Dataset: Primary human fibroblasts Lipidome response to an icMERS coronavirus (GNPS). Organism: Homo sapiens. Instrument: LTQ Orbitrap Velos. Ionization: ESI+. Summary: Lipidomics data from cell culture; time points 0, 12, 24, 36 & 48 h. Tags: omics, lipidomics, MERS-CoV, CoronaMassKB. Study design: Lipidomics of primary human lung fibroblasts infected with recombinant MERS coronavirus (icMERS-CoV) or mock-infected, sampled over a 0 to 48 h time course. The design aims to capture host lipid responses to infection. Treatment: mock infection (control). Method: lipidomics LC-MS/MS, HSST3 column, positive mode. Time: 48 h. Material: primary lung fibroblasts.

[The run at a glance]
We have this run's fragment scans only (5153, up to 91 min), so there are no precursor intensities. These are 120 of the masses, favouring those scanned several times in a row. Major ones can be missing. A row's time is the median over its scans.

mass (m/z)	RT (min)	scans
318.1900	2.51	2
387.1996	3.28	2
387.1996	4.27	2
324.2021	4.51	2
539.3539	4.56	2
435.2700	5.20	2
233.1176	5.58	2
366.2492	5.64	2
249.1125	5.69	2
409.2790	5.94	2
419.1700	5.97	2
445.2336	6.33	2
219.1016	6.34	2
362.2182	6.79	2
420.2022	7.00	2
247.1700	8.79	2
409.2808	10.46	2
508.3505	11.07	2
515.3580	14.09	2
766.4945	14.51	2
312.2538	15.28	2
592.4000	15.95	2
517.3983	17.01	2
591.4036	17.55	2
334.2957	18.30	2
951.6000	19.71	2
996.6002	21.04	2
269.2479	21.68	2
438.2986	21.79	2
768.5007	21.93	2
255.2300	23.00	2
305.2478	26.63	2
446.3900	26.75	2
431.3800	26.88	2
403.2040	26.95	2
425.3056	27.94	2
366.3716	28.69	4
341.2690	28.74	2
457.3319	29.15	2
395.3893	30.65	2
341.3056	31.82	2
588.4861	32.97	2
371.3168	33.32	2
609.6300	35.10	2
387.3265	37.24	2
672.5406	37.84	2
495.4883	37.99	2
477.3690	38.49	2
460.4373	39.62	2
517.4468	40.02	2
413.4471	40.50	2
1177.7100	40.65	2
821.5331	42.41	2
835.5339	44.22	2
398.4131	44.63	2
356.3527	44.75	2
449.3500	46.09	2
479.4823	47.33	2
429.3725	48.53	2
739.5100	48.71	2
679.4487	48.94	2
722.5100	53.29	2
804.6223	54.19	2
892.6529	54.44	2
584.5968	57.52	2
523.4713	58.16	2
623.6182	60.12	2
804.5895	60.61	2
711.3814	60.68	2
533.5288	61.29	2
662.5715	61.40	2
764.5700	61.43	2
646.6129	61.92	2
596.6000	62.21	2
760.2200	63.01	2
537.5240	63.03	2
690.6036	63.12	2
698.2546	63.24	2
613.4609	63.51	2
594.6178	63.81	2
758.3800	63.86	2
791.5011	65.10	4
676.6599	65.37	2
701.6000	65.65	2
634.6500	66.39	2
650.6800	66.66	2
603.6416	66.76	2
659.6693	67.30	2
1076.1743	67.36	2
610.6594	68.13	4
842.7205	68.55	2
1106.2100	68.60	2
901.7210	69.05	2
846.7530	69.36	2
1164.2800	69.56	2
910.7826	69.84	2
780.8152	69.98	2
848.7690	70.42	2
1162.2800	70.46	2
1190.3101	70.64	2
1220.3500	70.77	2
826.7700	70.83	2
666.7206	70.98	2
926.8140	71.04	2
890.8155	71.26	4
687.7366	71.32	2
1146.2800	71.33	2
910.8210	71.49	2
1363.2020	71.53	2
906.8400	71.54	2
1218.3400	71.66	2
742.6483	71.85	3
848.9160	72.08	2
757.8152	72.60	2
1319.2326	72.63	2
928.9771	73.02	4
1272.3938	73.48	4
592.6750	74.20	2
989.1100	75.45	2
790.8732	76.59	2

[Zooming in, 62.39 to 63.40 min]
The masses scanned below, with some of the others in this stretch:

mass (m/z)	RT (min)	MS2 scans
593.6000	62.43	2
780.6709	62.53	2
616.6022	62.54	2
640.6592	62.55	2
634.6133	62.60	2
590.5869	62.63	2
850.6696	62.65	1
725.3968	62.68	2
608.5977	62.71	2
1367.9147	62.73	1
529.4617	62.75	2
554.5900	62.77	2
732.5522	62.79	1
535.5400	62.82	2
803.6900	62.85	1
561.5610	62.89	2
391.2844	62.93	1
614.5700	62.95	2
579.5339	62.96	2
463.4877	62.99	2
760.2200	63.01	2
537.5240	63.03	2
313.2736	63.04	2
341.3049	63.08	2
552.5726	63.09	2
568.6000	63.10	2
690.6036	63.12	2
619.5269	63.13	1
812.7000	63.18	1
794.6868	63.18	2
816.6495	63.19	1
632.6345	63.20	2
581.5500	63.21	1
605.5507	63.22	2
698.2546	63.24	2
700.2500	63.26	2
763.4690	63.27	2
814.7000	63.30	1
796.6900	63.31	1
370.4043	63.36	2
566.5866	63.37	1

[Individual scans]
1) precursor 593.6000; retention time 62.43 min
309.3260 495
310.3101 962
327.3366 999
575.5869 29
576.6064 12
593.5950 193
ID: Likely formula C38H76N2O2 ([M+H]+, ion C38H77N2O2+). Confidence 0.98.
Fragment ions:
- m/z 593.5950 C38H77N2O2+ precursor
- m/z 327.3366 C20H43N2O+
- m/z 310.3101 C20H40NO+
- m/z 309.3260 C20H41N2+
Ranked candidates for C38H76N2O2 [M+H]+:
- CCCCCCCCCCCCCCCCCC(=O)NCCNC(=O)CCCCCCCCCCCCCCCCC, p=55%
- something else, p=45%

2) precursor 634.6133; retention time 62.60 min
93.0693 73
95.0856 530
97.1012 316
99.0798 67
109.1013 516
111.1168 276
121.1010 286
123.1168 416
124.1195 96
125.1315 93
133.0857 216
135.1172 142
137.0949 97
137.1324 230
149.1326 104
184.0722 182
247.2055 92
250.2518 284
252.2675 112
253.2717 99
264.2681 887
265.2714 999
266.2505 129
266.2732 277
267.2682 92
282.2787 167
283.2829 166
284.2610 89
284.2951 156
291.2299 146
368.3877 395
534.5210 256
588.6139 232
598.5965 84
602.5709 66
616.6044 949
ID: [M+H]+ of Cer 41:2;O2, C41H79NO3 (rule-based lipid annotation). Only the total of carbons and double bonds is known.
Fragment ions:
- m/z 616.6044 C41H78NO2+ (H2O lost)
- m/z 598.5965 C41H76NO+ (2 H2O lost)
- m/z 534.5210 C35H68NO2+
- m/z 368.3877 C24H50NO+
- m/z 291.2299 C19H31O2+
- m/z 284.2951 C18H38NO+
- m/z 282.2787 C18H36NO+
- m/z 267.2682 C18H35O+
- m/z 264.2681 C18H34N+
- m/z 252.2675 C17H34N+
- m/z 250.2518 C17H32N+
- m/z 247.2055 C17H27O+
- m/z 149.1326 C11H17+
- m/z 137.1324 C10H17+
- m/z 137.0949 C9H13O+
- m/z 135.1172 C10H15+
- m/z 125.1315 C9H17+
- m/z 123.1168 C9H15+
- m/z 121.1010 C9H13+
- m/z 111.1168 C8H15+
- m/z 109.1013 C8H13+
- m/z 99.0798 C6H11O+
- m/z 97.1012 C7H13+
- m/z 95.0856 C7H11+
- m/z 93.0693 C7H9+

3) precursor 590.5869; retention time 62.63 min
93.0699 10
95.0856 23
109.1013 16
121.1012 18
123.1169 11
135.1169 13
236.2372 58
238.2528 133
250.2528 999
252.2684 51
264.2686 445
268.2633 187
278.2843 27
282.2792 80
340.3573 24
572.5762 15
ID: [M+H-H2O]+ of Cer 39:1;O2, C39H77NO3 (rule-based lipid annotation).
Fragment ions:
- m/z 282.2792 C18H36NO+
- m/z 268.2633 C17H34NO+
- m/z 264.2686 C18H34N+
- m/z 252.2684 C17H34N+
- m/z 250.2528 C17H32N+
- m/z 238.2528 C16H32N+
- m/z 236.2372 C16H30N+

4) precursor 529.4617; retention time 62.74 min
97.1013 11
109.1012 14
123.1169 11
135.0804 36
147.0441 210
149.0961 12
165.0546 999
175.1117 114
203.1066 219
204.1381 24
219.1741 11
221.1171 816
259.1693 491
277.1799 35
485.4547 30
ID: Likely formula C35H60O3 ([M+H]+, ion C35H61O3+). Confidence 0.99.
Fragment ions:
- m/z 259.1693 C17H23O2+
- m/z 221.1171 C13H17O3+
- m/z 203.1066 C13H15O2+
- m/z 175.1117 C12H15O+
- m/z 165.0546 C9H9O3+
- m/z 147.0441 C9H7O2+
Ranked candidates for C35H60O3 [M+H]+:
- CCCCCCCCCCCCCCCCCCOC(=O)C=Cc1cc(C(C)(C)C)c(O)c(C(C)(C)C)c1, p=53%
- something else, p=47%

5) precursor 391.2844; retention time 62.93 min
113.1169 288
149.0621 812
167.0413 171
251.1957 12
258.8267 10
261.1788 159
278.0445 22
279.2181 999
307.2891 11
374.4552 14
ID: Tentative composition C24H39O4+. This scan alone may not settle the call. Some main peaks are unassigned, so the spectrum may be mixed.

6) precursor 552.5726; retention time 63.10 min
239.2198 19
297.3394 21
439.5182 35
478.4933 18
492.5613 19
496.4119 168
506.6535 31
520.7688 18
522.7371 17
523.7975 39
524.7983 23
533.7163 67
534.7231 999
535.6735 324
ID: Tentative composition C36H74NO2+. This scan alone may not settle the call.

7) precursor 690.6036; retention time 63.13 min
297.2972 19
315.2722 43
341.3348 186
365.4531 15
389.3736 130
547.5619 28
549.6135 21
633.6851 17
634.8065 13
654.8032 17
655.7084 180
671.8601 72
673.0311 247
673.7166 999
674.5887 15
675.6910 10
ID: Composition C43H80NO5+; not identified further. This scan alone may not settle the call. Some main peaks are unassigned, so the spectrum may be mixed.

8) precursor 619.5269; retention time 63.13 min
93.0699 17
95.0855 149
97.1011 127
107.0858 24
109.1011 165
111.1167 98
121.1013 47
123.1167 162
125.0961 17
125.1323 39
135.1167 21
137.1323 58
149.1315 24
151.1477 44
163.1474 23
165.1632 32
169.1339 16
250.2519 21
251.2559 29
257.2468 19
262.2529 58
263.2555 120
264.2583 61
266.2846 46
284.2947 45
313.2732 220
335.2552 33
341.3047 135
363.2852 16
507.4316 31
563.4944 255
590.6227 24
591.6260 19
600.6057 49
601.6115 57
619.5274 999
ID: Composition C37H72NaO5+; not identified further. Confidence 0.94.
Fragment ions:
- m/z 619.5274 C37H72NaO5+ precursor
- m/z 363.2852 C21H40NaO3+
- m/z 341.3047 C21H41O3+
- m/z 335.2552 C19H36NaO3+
- m/z 313.2732 C19H37O3+
- m/z 257.2468 C16H33O2+
- m/z 165.1632 C12H21+
- m/z 163.1474 C12H19+
- m/z 151.1477 C11H19+
- m/z 149.1315 C11H17+
- m/z 137.1323 C10H17+
- m/z 135.1167 C10H15+
- m/z 125.1323 C9H17+
- m/z 125.0961 C8H13O+
- m/z 123.1167 C9H15+
- m/z 121.1013 C9H13+
- m/z 111.1167 C8H15+
- m/z 109.1011 C8H13+
- m/z 107.0858 C8H11+
- m/z 97.1011 C7H13+
- m/z 95.0855 C7H11+
- m/z 93.0699 C7H9+

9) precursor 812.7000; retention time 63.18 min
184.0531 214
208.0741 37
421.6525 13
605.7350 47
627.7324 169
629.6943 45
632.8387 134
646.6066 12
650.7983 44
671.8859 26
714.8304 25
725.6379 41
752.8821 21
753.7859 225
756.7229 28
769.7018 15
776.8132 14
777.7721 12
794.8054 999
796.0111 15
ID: Tentative composition C48H94NO8+. This scan alone may not settle the call. Some main peaks are unassigned, so the spectrum may be mixed.

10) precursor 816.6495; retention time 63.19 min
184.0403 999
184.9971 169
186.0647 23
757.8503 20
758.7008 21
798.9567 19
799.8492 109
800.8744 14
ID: A weak lead: PC 38:1, C46H90NO8P, [M+H]+. Confidence 0.57.
Fragment ions:
- m/z 184.0403 C11H6NO2+

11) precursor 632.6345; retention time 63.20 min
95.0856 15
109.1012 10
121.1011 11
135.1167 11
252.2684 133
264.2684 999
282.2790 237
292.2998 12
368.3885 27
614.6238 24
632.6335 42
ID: The fragments point to ceramide: Cer 18:1;O2/24:0, C42H83NO3, [M+H-H2O]+. Double-bond positions are not determined.
Fragment ions:
- m/z 632.6335 C42H82NO2+ precursor
- m/z 282.2790 C18H36NO+
- m/z 264.2684 C18H34N+
- m/z 252.2684 C17H34N+

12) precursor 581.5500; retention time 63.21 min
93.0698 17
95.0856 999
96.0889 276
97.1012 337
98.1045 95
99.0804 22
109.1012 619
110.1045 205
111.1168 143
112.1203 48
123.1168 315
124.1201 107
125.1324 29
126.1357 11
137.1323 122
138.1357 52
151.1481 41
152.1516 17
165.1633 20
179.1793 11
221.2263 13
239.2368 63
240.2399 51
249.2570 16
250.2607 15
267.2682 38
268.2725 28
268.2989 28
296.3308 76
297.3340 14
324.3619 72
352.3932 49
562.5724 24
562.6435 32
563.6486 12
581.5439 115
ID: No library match. Candidate ion formulas, none certain: C37H73O4+ 0.47. By mass alone: 137.1323 C10H17+, 123.1168 C9H15+, 111.1168 C8H15+, 109.1012 C8H13+, 97.1012 C7H13+, 95.0856 C7H11+.

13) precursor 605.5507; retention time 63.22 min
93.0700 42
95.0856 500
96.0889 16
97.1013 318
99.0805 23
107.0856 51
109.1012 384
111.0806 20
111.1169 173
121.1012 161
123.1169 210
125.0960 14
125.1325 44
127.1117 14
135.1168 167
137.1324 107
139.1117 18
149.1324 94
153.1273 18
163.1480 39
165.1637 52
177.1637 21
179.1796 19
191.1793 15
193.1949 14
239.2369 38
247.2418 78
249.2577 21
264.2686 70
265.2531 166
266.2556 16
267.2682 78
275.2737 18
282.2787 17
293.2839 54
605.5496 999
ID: Composition C39H73O4+; not identified further. Confidence 1.00.
Fragment ions:
- m/z 605.5496 C39H73O4+ precursor
- m/z 293.2839 C20H37O+
- m/z 267.2682 C18H35O+
- m/z 265.2531 C18H33O+
- m/z 249.2577 C18H33+
- m/z 247.2418 C18H31+
- m/z 239.2369 C16H31O+
- m/z 177.1637 C13H21+
- m/z 165.1637 C12H21+
- m/z 163.1480 C12H19+
- m/z 149.1324 C11H17+
- m/z 137.1324 C10H17+
- m/z 135.1168 C10H15+
- m/z 125.1325 C9H17+
- m/z 123.1169 C9H15+
- m/z 121.1012 C9H13+
- m/z 111.1169 C8H15+
- m/z 109.1012 C8H13+
- m/z 107.0856 C8H11+
- m/z 99.0805 C6H11O+
- m/z 97.1013 C7H13+
- m/z 95.0856 C7H11+
- m/z 93.0700 C7H9+

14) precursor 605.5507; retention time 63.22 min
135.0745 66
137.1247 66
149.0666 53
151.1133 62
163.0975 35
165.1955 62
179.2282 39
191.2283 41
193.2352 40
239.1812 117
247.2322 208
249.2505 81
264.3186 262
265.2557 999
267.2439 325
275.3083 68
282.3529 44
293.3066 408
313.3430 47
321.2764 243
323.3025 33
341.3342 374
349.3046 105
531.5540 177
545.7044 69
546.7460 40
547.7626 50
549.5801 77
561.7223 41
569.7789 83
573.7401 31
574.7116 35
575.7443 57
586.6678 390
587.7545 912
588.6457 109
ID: Tentative composition C39H73O4+.

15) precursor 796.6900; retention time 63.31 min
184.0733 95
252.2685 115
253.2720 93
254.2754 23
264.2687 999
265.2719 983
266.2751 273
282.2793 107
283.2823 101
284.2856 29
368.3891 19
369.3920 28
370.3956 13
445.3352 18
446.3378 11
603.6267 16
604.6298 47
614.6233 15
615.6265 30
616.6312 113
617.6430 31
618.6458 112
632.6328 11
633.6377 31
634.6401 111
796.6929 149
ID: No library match. Formula: undetermined. Mass differences fit C6H10O5 to 634.6401, C6H12O6 to 616.6312.

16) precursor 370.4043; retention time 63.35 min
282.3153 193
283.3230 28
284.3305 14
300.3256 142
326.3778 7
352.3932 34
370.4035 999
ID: Likely formula C24H51NO ([M+H]+, ion C24H52NO+). Confidence 0.82.
Fragment ions:
- m/z 370.4035 C24H52NO+ precursor
- m/z 352.3932 C24H50N+ (H2O lost)
- m/z 300.3256 C19H42NO+ (C5H10 lost)
- m/z 284.3305 C19H42N+ (C5H10O lost)
- m/z 282.3153 C19H40N+ (C5H12O lost)

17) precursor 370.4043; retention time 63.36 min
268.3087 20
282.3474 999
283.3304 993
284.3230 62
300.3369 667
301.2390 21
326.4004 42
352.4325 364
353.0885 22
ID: Composition C24H52NO+; not identified further. This scan alone may not settle the call.

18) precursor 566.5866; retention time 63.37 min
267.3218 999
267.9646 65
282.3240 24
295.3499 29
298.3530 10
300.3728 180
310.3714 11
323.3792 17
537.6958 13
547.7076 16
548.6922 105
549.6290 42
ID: Composition C37H76NO2+; not identified further. This scan alone may not settle the call. Some main peaks are unassigned, so the spectrum may be mixed.

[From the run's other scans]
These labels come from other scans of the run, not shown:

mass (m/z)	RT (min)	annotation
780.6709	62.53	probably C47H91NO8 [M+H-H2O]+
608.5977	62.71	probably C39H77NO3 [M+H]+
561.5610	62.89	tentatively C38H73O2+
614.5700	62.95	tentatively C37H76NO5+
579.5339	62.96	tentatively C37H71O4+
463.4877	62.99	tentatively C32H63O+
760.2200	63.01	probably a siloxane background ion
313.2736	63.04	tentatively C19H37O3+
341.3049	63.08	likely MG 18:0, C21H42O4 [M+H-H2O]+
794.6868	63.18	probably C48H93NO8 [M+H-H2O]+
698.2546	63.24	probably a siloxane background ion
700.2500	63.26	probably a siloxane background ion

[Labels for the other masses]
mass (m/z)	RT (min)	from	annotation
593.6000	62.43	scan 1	probably C38H76N2O2 [M+H]+
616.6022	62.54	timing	probably [M+H-H2O]+ of the molecule that gives 634.6133 (Cer 41:2;O2)
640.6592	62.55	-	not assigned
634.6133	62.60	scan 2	Cer 41:2;O2, C41H79NO3 [M+H]+
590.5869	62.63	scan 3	Cer 39:1;O2, C39H77NO3 [M+H-H2O]+
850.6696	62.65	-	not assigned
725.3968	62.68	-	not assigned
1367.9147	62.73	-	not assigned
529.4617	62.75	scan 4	probably C35H60O3 [M+H]+
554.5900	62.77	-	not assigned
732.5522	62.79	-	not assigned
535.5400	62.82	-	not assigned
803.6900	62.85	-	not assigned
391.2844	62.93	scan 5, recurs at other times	tentatively C24H39O4+ (the spectrum may be mixed) (perhaps background, or a peak's tail)
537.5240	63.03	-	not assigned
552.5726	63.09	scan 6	tentatively C36H74NO2+
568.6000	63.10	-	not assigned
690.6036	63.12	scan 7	probably C43H80NO5+ (the spectrum may be mixed)
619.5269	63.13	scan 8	C37H72NaO5+
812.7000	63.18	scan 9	tentatively C48H94NO8+ (the spectrum may be mixed)
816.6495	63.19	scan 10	tentatively PC 38:1, C46H90NO8P [M+H]+
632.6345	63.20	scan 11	Cer 18:1;O2/24:0, C42H83NO3 [M+H-H2O]+
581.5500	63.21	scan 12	not assigned
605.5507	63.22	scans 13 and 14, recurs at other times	C39H73O4+ (perhaps background, or a peak's tail)
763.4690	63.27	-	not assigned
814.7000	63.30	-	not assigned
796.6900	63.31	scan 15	not assigned
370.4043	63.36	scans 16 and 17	probably C24H51NO [M+H]+
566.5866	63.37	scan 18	probably C37H76NO2+ (the spectrum may be mixed)

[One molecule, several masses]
- At 62.60 min, 2 masses probably come from one molecule, Cer 41:2;O2 (C41H79NO3): 634.6133 [M+H]+ and 616.6022 [M+H-H2O]+.